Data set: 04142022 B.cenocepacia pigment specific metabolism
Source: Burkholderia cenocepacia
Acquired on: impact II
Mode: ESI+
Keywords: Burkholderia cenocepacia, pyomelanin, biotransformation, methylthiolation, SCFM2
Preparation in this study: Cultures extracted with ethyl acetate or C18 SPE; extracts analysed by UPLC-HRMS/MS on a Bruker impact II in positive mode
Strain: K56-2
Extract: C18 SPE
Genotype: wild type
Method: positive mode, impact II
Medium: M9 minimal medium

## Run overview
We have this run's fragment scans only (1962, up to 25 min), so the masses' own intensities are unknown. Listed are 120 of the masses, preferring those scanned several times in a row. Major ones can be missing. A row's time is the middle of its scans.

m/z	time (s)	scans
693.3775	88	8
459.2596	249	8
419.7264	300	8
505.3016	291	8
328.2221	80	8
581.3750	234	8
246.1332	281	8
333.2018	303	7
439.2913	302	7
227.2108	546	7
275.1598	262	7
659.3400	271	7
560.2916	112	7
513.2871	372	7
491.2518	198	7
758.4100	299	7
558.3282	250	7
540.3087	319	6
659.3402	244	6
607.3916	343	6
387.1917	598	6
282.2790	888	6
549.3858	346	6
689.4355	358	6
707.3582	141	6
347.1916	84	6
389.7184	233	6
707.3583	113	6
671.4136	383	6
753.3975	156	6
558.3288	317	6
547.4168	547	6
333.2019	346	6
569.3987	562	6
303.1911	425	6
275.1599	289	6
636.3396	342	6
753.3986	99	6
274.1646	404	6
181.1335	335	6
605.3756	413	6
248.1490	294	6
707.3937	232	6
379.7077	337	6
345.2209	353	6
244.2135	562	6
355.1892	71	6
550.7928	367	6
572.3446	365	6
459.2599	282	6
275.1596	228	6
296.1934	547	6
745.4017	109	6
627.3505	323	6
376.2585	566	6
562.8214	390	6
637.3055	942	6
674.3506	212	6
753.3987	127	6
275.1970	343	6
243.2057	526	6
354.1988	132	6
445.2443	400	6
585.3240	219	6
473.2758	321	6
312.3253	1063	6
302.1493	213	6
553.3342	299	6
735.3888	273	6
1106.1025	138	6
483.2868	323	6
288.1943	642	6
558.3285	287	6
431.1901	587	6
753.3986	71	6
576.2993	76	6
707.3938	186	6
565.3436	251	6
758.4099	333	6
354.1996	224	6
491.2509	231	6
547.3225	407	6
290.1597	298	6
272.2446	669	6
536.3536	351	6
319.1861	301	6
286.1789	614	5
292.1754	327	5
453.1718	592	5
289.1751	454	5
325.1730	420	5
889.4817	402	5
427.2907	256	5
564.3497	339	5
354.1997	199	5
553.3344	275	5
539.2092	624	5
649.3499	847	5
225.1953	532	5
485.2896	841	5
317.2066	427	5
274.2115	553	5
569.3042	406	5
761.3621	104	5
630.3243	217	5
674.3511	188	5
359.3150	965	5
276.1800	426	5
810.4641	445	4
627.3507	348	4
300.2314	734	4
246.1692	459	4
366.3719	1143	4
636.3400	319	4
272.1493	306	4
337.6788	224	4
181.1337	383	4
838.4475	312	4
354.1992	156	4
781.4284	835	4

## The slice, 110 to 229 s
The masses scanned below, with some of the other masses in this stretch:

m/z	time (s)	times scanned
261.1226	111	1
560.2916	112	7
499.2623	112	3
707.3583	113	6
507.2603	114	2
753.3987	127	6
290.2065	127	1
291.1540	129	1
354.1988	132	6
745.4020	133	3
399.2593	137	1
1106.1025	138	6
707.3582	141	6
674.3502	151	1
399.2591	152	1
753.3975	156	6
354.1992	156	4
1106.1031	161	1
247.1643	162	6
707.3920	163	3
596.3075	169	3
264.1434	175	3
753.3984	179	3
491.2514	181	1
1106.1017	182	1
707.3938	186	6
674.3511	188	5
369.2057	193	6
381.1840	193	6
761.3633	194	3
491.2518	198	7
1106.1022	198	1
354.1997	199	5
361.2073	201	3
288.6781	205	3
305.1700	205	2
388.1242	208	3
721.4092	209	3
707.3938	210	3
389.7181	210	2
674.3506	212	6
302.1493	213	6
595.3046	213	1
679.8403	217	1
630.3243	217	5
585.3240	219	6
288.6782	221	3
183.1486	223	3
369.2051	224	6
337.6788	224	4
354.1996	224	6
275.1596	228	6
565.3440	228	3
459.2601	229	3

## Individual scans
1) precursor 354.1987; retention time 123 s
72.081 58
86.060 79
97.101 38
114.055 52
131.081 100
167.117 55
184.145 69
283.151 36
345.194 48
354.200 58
Small ions: 114.055 C5H8NO2+, 97.101 C7H13+, 86.060 C4H8NO+, 72.081 C4H10N+.

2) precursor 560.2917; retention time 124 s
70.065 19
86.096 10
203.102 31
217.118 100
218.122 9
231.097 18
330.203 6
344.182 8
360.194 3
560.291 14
Likely formula C24H41N5O10 ([M+H]+, ion C24H42N5O10+).
Annotated peaks:
70.065 C4H8N+
86.096 C5H12N+
203.102 C8H15N2O4+
217.118 C9H17N2O4+
231.097 C9H15N2O5+
330.203 C15H28N3O5+
344.182 C15H26N3O6+
560.291 C24H42N5O10+ precursor
Structure candidates for C24H41N5O10 [M+H]+, most likely first:
CCC(C)C(NC(=O)C(CCC(=O)O)NC(=O)C(N)C(C)O)C(=O)N1CCCC1C(=O)NC(C(=O)O)C(C)O (in silico) (12%)
CC(C)CC(NC(=O)C(CCC(=O)O)NC(=O)C(N)C(C)O)C(=O)N1CCCC1C(=O)NC(C(=O)O)C(C)O (in silico) (7%)
not listed (81%)

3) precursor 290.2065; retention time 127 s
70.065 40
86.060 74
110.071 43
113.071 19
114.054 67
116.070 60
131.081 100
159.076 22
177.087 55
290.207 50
Likely formula C13H27N3O4 ([M+H]+, ion C13H28N3O4+).
Annotated peaks:
70.065 C4H8N+
86.060 C4H8NO+
110.071 C5H8N3+
113.071 C5H9N2O+
114.054 C5H8NO2+
116.070 C5H10NO2+
159.076 C6H11N2O3+
177.087 C6H13N2O4+
290.207 C13H28N3O4+ precursor

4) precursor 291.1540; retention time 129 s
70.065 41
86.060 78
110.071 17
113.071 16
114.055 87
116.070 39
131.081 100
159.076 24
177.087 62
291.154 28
Likely formula C12H22N2O6 ([M+H]+, ion C12H23N2O6+).
Annotated peaks:
70.065 C4H8N+
86.060 C4H8NO+
113.071 C5H9N2O+
114.055 C5H8NO2+
116.070 C5H10NO2+
159.076 C6H11N2O3+
177.087 C6H13N2O4+
291.154 C12H23N2O6+ precursor

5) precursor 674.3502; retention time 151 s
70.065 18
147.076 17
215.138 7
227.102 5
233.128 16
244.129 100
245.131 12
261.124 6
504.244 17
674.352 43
[M+H]+ of C32H47N7O9; a weak lead is CC(N)C(=O)NC(C(=O)N1CCCC1C(=O)NC(Cc1ccc(O)cc1)C(=O)N1CCCC1C(=O)NC(CCC(N)=O)C(=O)O)C(C)C or something close to it.
Annotated peaks:
70.065 C4H8N+
147.076 C5H11N2O3+
215.138 C10H19N2O3+
227.102 C10H15N2O4+
233.128 C13H17N2O2+
261.124 C14H17N2O3+
674.352 C32H48N7O9+ precursor

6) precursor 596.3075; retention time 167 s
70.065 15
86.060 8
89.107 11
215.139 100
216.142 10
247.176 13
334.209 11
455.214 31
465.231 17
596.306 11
Small ions: 89.107 C4H13N2+, 86.060 C4H8NO+, 70.065 C4H8N+.

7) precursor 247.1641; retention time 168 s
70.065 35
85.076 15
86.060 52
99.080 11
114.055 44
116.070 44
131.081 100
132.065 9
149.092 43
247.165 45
Likely formula C11H22N2O4 ([M+H]+, ion C11H23N2O4+).
Annotated peaks:
70.065 C4H8N+
85.076 C4H9N2+
86.060 C4H8NO+
99.080 C6H11O+
114.055 C5H8NO2+
116.070 C5H10NO2+
132.065 C5H10NO3+
149.092 C5H13N2O3+
247.165 C11H23N2O4+ precursor
Structure candidates for C11H22N2O4 [M+H]+, most likely first:
2-amino-5-[hexanoyl(hydroxy)amino]pentanoic acid, CCCCCC(=O)N(O)CCCC(N)C(=O)O (19%)
not listed (81%)

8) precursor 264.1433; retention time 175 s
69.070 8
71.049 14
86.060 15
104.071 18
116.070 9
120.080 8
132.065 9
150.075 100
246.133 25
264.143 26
Likely formula C11H21NO6 ([M+H]+, ion C11H22NO6+).
Annotated peaks:
69.070 C5H9+
71.049 C4H7O+
86.060 C4H8NO+
104.071 C4H10NO2+
116.070 C5H10NO2+
120.080 C8H10N+
132.065 C5H10NO3+
150.075 C5H12NO4+
246.133 C11H20NO5+
264.143 C11H22NO6+ precursor

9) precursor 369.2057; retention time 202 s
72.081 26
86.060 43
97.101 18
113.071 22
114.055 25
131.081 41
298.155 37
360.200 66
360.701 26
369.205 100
Small ions: 114.055 C5H8NO2+, 113.071 C5H9N2O+, 97.101 C7H13+, 86.060 C4H8NO+, 72.081 C4H10N+.

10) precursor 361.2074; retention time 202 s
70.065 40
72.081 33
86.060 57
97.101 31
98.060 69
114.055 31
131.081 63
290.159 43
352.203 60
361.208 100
Best ion formula, uncertain: C15H29N4O6+. The call may need more than this one scan.
Annotated peaks:
70.065 C4H8N+
72.081 C4H10N+
86.060 C4H8NO+
97.101 C7H13+
98.060 C5H8NO+
114.055 C5H8NO2+
361.208 C15H29N4O6+ precursor
Structure candidates for C15H28N4O6 [M+H]+, most likely first:
Ile-Gln-Thr, CCC(C)C(N)C(=O)NC(CCC(N)=O)C(=O)NC(C(=O)O)C(C)O (17%)
Leu-Gln-Thr, CC(C)CC(N)C(=O)NC(CCC(N)=O)C(=O)NC(C(=O)O)C(C)O (5%)
not listed (78%)

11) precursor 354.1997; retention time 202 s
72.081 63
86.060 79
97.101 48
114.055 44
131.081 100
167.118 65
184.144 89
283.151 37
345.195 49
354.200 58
Small ions: 114.055 C5H8NO2+, 97.101 C7H13+, 86.060 C4H8NO+, 72.081 C4H10N+.

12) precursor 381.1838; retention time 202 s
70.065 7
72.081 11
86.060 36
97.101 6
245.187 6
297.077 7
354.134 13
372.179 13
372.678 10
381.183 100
Small ions: 97.101 C7H13+, 86.060 C4H8NO+, 72.081 C4H10N+, 70.065 C4H8N+.

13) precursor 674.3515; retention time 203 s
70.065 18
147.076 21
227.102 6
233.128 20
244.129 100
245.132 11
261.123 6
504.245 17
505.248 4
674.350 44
[M+H]+ of C32H47N7O9; a weak lead is CC(N)C(=O)NC(C(=O)N1CCCC1C(=O)NC(Cc1ccc(O)cc1)C(=O)N1CCCC1C(=O)NC(CCC(N)=O)C(=O)O)C(C)C or something close to it.
Annotated peaks:
70.065 C4H8N+
147.076 C5H11N2O3+
227.102 C10H15N2O4+
233.128 C13H17N2O2+
244.129 C10H18N3O4+
261.123 C14H17N2O3+
504.245 C24H34N5O7+
674.350 C32H48N7O9+ precursor

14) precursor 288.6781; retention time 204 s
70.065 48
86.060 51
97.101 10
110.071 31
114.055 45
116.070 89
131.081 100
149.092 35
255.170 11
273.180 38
Small ions: 86.060 C4H8NO+, 70.065 C4H8N+.

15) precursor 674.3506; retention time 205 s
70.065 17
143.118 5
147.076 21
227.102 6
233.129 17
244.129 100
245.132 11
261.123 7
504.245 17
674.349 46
[M+H]+ of C32H47N7O9; a weak lead is CC(N)C(=O)NC(C(=O)N1CCCC1C(=O)NC(Cc1ccc(O)cc1)C(=O)N1CCCC1C(=O)NC(CCC(N)=O)C(=O)O)C(C)C or something close to it.
Annotated peaks:
70.065 C4H8N+
143.118 C7H15N2O+
147.076 C5H11N2O3+
227.102 C10H15N2O4+
233.129 C13H17N2O2+
261.123 C14H17N2O3+
674.349 C32H48N7O9+ precursor

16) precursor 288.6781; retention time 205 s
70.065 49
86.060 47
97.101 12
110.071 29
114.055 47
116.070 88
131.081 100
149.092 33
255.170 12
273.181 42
Small ions: 86.060 C4H8NO+, 70.065 C4H8N+.

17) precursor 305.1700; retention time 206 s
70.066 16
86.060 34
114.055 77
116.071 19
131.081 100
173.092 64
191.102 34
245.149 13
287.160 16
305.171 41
Likely formula C13H24N2O6 ([M+H]+, ion C13H25N2O6+).
Annotated peaks:
70.066 C4H8N+
86.060 C4H8NO+
114.055 C5H8NO2+
116.071 C5H10NO2+
173.092 C7H13N2O3+
191.102 C7H15N2O4+
245.149 C11H21N2O4+
287.160 C13H23N2O5+
305.171 C13H25N2O6+ precursor

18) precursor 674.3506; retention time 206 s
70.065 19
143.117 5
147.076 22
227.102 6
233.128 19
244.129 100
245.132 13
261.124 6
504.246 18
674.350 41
[M+H]+ of C32H47N7O9; a weak lead is CC(N)C(=O)NC(C(=O)N1CCCC1C(=O)NC(Cc1ccc(O)cc1)C(=O)N1CCCC1C(=O)NC(CCC(N)=O)C(=O)O)C(C)C or something close to it.
Annotated peaks:
70.065 C4H8N+
143.117 C7H15N2O+
147.076 C5H11N2O3+
227.102 C10H15N2O4+
233.128 C13H17N2O2+
261.124 C14H17N2O3+
504.246 C24H34N5O7+
674.350 C32H48N7O9+ precursor

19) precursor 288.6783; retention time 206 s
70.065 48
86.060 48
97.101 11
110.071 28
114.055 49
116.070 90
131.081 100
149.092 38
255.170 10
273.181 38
Small ions: 86.060 C4H8NO+, 70.065 C4H8N+.

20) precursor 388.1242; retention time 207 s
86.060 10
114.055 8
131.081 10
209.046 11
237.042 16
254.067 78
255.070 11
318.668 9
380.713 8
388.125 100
Likely formula C17H17N5O6 ([M+H]+, ion C17H18N5O6+).
Annotated peaks:
86.060 C4H8NO+
114.055 C5H8NO2+
388.125 C17H18N5O6+ precursor
Structure candidates for C17H17N5O6 [M+H]+, most likely first:
Cc1cc2nc3c(=O)[nH]c(=O)nc-3n(CC(O)C(O)C(O)CO)c2cc1C#N (13%)
not listed (87%)

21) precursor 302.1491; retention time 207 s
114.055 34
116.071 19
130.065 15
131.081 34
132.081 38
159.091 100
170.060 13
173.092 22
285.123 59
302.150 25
Likely trp-pro, NC(Cc1c[nH]c2ccccc12)C(=O)N1CCCC1C(=O)O or a close isomer (C16H19N3O3, [M+H]+). Class: Carboxylic acids and derivatives.
Annotated peaks:
114.055 C5H8NO2+
116.071 C5H10NO2+
130.065 C9H8N+
132.081 C9H10N+
159.091 C10H11N2+
170.060 C11H8NO+
173.092 C7H13N2O3+
285.123 C16H17N2O3+
302.150 C16H20N3O3+ precursor

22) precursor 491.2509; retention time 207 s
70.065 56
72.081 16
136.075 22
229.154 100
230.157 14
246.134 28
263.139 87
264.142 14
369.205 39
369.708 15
Likely formula C24H34N4O7 ([M+H]+, ion C24H35N4O7+).
Annotated peaks:
70.065 C4H8N+
72.081 C4H10N+
136.075 C8H10NO+
229.154 C11H21N2O3+
246.134 C11H20NO5+
263.139 C14H19N2O3+
Structure candidates for C24H34N4O7 [M+H]+, most likely first:
CC(C)C(NC(=O)C(N)CCC(=O)O)C(=O)N1CCCC1C(=O)NC(Cc1ccccc1)C(=O)O (in silico) (10%)
CCC(C)C(NC(=O)C(N)CC(=O)O)C(=O)N1CCCC1C(=O)NC(Cc1ccccc1)C(=O)O (5%)
CC(C)C(N)C(=O)NC(CCC(=O)O)C(=O)N1CCCC1C(=O)NC(Cc1ccccc1)C(=O)O (in silico) (4%)
not listed (81%)

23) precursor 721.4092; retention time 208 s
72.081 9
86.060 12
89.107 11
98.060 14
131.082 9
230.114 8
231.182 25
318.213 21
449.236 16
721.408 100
Small ions: 89.107 C4H13N2+, 86.060 C4H8NO+, 72.081 C4H10N+.

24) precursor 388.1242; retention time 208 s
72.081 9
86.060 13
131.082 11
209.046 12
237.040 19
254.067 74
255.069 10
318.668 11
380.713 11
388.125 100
Likely formula C17H17N5O6 ([M+H]+, ion C17H18N5O6+).
Annotated peaks:
72.081 C4H10N+
86.060 C4H8NO+
388.125 C17H18N5O6+ precursor
Structure candidates for C17H17N5O6 [M+H]+, most likely first:
Cc1cc2nc3c(=O)[nH]c(=O)nc-3n(CC(O)C(O)C(O)CO)c2cc1C#N (13%)
not listed (87%)

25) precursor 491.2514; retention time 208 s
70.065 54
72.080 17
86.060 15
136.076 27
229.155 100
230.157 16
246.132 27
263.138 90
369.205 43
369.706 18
Likely formula C24H34N4O7 ([M+H]+, ion C24H35N4O7+).
Annotated peaks:
70.065 C4H8N+
72.080 C4H10N+
86.060 C4H8NO+
136.076 C8H10NO+
229.155 C11H21N2O3+
263.138 C14H19N2O3+
Structure candidates for C24H34N4O7 [M+H]+, most likely first:
CC(C)C(NC(=O)C(N)CCC(=O)O)C(=O)N1CCCC1C(=O)NC(Cc1ccccc1)C(=O)O (in silico) (10%)
CCC(C)C(NC(=O)C(N)CC(=O)O)C(=O)N1CCCC1C(=O)NC(Cc1ccccc1)C(=O)O (5%)
CC(C)C(N)C(=O)NC(CCC(=O)O)C(=O)N1CCCC1C(=O)NC(Cc1ccccc1)C(=O)O (in silico) (4%)
not listed (81%)

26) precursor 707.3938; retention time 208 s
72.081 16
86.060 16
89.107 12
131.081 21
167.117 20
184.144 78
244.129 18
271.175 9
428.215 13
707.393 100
Small ions: 89.107 C4H13N2+, 86.060 C4H8NO+, 72.081 C4H10N+.

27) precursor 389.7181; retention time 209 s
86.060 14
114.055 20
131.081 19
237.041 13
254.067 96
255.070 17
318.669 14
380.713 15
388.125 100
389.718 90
Small ions: 114.055 C5H8NO2+, 86.060 C4H8NO+.

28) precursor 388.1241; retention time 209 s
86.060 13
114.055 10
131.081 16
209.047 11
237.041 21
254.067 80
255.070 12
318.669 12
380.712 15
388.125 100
Likely formula C17H17N5O6 ([M+H]+, ion C17H18N5O6+).
Annotated peaks:
86.060 C4H8NO+
114.055 C5H8NO2+
388.125 C17H18N5O6+ precursor
Structure candidates for C17H17N5O6 [M+H]+, most likely first:
Cc1cc2nc3c(=O)[nH]c(=O)nc-3n(CC(O)C(O)C(O)CO)c2cc1C#N (13%)
not listed (87%)

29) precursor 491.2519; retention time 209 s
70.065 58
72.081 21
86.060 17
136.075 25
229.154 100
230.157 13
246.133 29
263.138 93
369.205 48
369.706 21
Likely formula C24H34N4O7 ([M+H]+, ion C24H35N4O7+).
Annotated peaks:
70.065 C4H8N+
72.081 C4H10N+
86.060 C4H8NO+
136.075 C8H10NO+
229.154 C11H21N2O3+
246.133 C11H20NO5+
263.138 C14H19N2O3+
Structure candidates for C24H34N4O7 [M+H]+, most likely first:
CC(C)C(NC(=O)C(N)CCC(=O)O)C(=O)N1CCCC1C(=O)NC(Cc1ccccc1)C(=O)O (in silico) (10%)
CCC(C)C(NC(=O)C(N)CC(=O)O)C(=O)N1CCCC1C(=O)NC(Cc1ccccc1)C(=O)O (5%)
CC(C)C(N)C(=O)NC(CCC(=O)O)C(=O)N1CCCC1C(=O)NC(Cc1ccccc1)C(=O)O (in silico) (4%)
not listed (81%)

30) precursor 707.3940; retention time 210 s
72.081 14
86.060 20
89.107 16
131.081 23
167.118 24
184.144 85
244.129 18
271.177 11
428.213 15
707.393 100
Best ion formula, uncertain: C34H55N6O10+. The call may need more than this one scan.
Annotated peaks:
72.081 C4H10N+
86.060 C4H8NO+
89.107 C4H13N2+
167.118 C9H15N2O+
184.144 C9H18N3O+
244.129 C10H18N3O4+
271.177 C12H23N4O3+
428.213 C18H30N5O7+
707.393 C34H55N6O10+ precursor

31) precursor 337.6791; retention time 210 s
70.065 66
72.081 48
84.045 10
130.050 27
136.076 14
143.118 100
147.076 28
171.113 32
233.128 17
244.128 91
Small ions: 130.050 C5H8NO3+, 84.045 C4H6NO+, 72.081 C4H10N+, 70.065 C4H8N+.

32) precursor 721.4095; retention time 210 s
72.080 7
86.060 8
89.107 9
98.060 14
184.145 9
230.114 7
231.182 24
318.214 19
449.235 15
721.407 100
Small ions: 89.107 C4H13N2+, 86.060 C4H8NO+, 72.080 C4H10N+.

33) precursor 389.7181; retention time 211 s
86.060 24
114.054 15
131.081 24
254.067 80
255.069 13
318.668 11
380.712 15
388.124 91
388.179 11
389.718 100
Small ions: 114.054 C5H8NO2+, 86.060 C4H8NO+.

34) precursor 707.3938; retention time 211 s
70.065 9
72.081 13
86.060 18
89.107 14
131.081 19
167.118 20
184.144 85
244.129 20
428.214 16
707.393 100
Small ions: 89.107 C4H13N2+, 86.060 C4H8NO+, 72.081 C4H10N+, 70.065 C4H8N+.

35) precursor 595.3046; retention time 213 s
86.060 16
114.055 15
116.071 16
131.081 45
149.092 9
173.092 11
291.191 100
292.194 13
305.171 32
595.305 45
Small ions: 149.092 C5H13N2O3+, 116.071 C5H10NO2+, 114.055 C5H8NO2+, 86.060 C4H8NO+.

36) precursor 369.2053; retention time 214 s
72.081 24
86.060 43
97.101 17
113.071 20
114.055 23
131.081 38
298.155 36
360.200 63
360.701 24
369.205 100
Small ions: 114.055 C5H8NO2+, 113.071 C5H9N2O+, 97.101 C7H13+, 86.060 C4H8NO+, 72.081 C4H10N+.

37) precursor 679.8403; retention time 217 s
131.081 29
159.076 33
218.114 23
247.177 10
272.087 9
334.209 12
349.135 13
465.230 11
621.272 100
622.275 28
Small ions: 159.076 C6H11N2O3+.

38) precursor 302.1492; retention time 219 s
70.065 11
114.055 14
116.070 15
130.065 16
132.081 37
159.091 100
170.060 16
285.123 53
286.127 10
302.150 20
[M+H]+ of C16H19N3O3: trp-pro, NC(Cc1c[nH]c2ccccc12)C(=O)N1CCCC1C(=O)O, or an isomer much like it. Class: Carboxylic acids and derivatives.
Annotated peaks:
70.065 C4H8N+
114.055 C5H8NO2+
116.070 C5H10NO2+
130.065 C9H8N+
132.081 C9H10N+
159.091 C10H11N2+
170.060 C11H8NO+
285.123 C16H17N2O3+
302.150 C16H20N3O3+ precursor

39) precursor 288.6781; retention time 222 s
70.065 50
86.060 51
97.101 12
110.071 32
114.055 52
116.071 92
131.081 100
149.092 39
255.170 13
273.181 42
Small ions: 86.060 C4H8NO+, 70.065 C4H8N+.

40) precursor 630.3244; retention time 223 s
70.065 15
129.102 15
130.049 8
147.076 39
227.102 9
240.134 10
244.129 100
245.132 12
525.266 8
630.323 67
Likely formula C30H43N7O8 ([M+H]+, ion C30H44N7O8+).
Annotated peaks:
70.065 C4H8N+
129.102 C6H13N2O+
130.049 C5H8NO3+
147.076 C5H11N2O3+
227.102 C10H15N2O4+
240.134 C11H18N3O3+
244.129 C10H18N3O4+
525.266 C23H37N6O8+
630.323 C30H44N7O8+ precursor
Structure candidates for C30H43N7O8 [M+H]+, most likely first:
NCCCCC(NC(=O)C1CCC(=O)N1)C(=O)NC(Cc1ccccc1)C(=O)N1CCCC1C(=O)NC(CCC(N)=O)C(=O)O (in silico) (23%)
not listed (77%)

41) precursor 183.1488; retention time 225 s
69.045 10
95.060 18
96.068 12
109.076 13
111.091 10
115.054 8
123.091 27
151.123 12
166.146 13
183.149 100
The ion is C10H19N2O+.
Annotated peaks:
69.045 C3H5N2+
95.060 C5H7N2+
109.076 C6H9N2+
111.091 C6H11N2+
123.091 C7H11N2+
151.123 C9H15N2+
183.149 C10H19N2O+ precursor

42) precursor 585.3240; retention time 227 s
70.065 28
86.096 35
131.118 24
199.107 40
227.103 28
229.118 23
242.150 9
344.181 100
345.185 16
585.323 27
Likely formula C26H44N6O9 ([M+H]+, ion C26H45N6O9+).
Annotated peaks:
70.065 C4H8N+
86.096 C5H12N+
131.118 C6H15N2O+
199.107 C9H15N2O3+
229.118 C10H17N2O4+
242.150 C11H20N3O3+
344.181 C15H26N3O6+
585.323 C26H45N6O9+ precursor
Structure candidates for C26H44N6O9 [M+H]+, most likely first:
CC(C)CC(N)C(=O)NC(CCC(N)=O)C(=O)N1CCCC1C(=O)NC(CCC(=O)O)C(=O)NC(C(=O)O)C(C)C (in silico) (11%)
CCC(C)C(N)C(=O)NC(CCC(N)=O)C(=O)N1CCCC1C(=O)NC(CCC(=O)O)C(=O)NC(C(=O)O)C(C)C (in silico) (7%)
not listed (82%)

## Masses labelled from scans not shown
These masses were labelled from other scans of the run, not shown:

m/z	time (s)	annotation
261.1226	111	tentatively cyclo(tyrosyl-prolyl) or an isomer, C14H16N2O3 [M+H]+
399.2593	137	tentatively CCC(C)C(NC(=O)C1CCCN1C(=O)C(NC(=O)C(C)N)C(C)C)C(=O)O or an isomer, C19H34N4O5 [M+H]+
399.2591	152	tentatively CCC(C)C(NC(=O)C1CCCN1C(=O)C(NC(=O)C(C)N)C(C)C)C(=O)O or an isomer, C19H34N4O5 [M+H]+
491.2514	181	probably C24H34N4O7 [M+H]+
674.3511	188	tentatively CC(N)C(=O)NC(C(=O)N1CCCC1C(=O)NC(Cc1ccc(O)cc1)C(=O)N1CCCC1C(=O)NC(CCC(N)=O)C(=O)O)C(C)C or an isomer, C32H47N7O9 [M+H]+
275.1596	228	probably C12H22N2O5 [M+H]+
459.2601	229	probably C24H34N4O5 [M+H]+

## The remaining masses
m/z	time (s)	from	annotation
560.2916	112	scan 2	probably C24H41N5O10 [M+H]+
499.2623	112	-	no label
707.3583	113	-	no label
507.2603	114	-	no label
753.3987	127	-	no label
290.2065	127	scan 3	probably C13H27N3O4 [M+H]+
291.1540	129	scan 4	probably C12H22N2O6 [M+H]+
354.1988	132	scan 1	no label
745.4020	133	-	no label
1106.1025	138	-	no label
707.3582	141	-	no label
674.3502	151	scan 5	tentatively CC(N)C(=O)NC(C(=O)N1CCCC1C(=O)NC(Cc1ccc(O)cc1)C(=O)N1CCCC1C(=O)NC(CCC(N)=O)C(=O)O)C(C)C or an isomer, C32H47N7O9 [M+H]+
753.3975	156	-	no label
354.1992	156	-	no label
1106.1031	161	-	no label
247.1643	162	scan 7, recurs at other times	probably C11H22N2O4 [M+H]+ (perhaps background, or a peak's tail)
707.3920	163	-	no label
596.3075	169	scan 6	no label
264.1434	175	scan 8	probably C11H21NO6 [M+H]+
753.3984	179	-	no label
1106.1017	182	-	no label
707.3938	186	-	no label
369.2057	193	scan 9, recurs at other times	no label (perhaps background, or a peak's tail)
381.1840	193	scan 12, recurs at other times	no label (perhaps background, or a peak's tail)
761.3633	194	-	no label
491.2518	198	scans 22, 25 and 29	probably C24H34N4O7 [M+H]+
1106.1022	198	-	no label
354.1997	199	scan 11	no label
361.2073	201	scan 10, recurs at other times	tentatively C15H29N4O6+ (perhaps background, or a peak's tail)
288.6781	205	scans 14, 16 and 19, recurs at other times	no label (perhaps background, or a peak's tail)
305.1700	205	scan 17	probably C13H24N2O6 [M+H]+
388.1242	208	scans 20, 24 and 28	probably C17H17N5O6 [M+H]+
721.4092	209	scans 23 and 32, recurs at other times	no label (perhaps background, or a peak's tail)
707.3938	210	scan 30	tentatively C34H55N6O10+
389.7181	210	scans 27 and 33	no label
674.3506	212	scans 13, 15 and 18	tentatively CC(N)C(=O)NC(C(=O)N1CCCC1C(=O)NC(Cc1ccc(O)cc1)C(=O)N1CCCC1C(=O)NC(CCC(N)=O)C(=O)O)C(C)C or an isomer, C32H47N7O9 [M+H]+
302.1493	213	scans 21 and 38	likely trp-pro or an isomer, C16H19N3O3 [M+H]+
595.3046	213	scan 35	no label
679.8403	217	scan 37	no label
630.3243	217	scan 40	probably C30H43N7O8 [M+H]+
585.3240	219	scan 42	probably C26H44N6O9 [M+H]+
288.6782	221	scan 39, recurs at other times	no label (perhaps background, or a peak's tail)
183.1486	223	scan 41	C10H19N2O+
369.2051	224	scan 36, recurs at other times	no label (perhaps background, or a peak's tail)
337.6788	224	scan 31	no label
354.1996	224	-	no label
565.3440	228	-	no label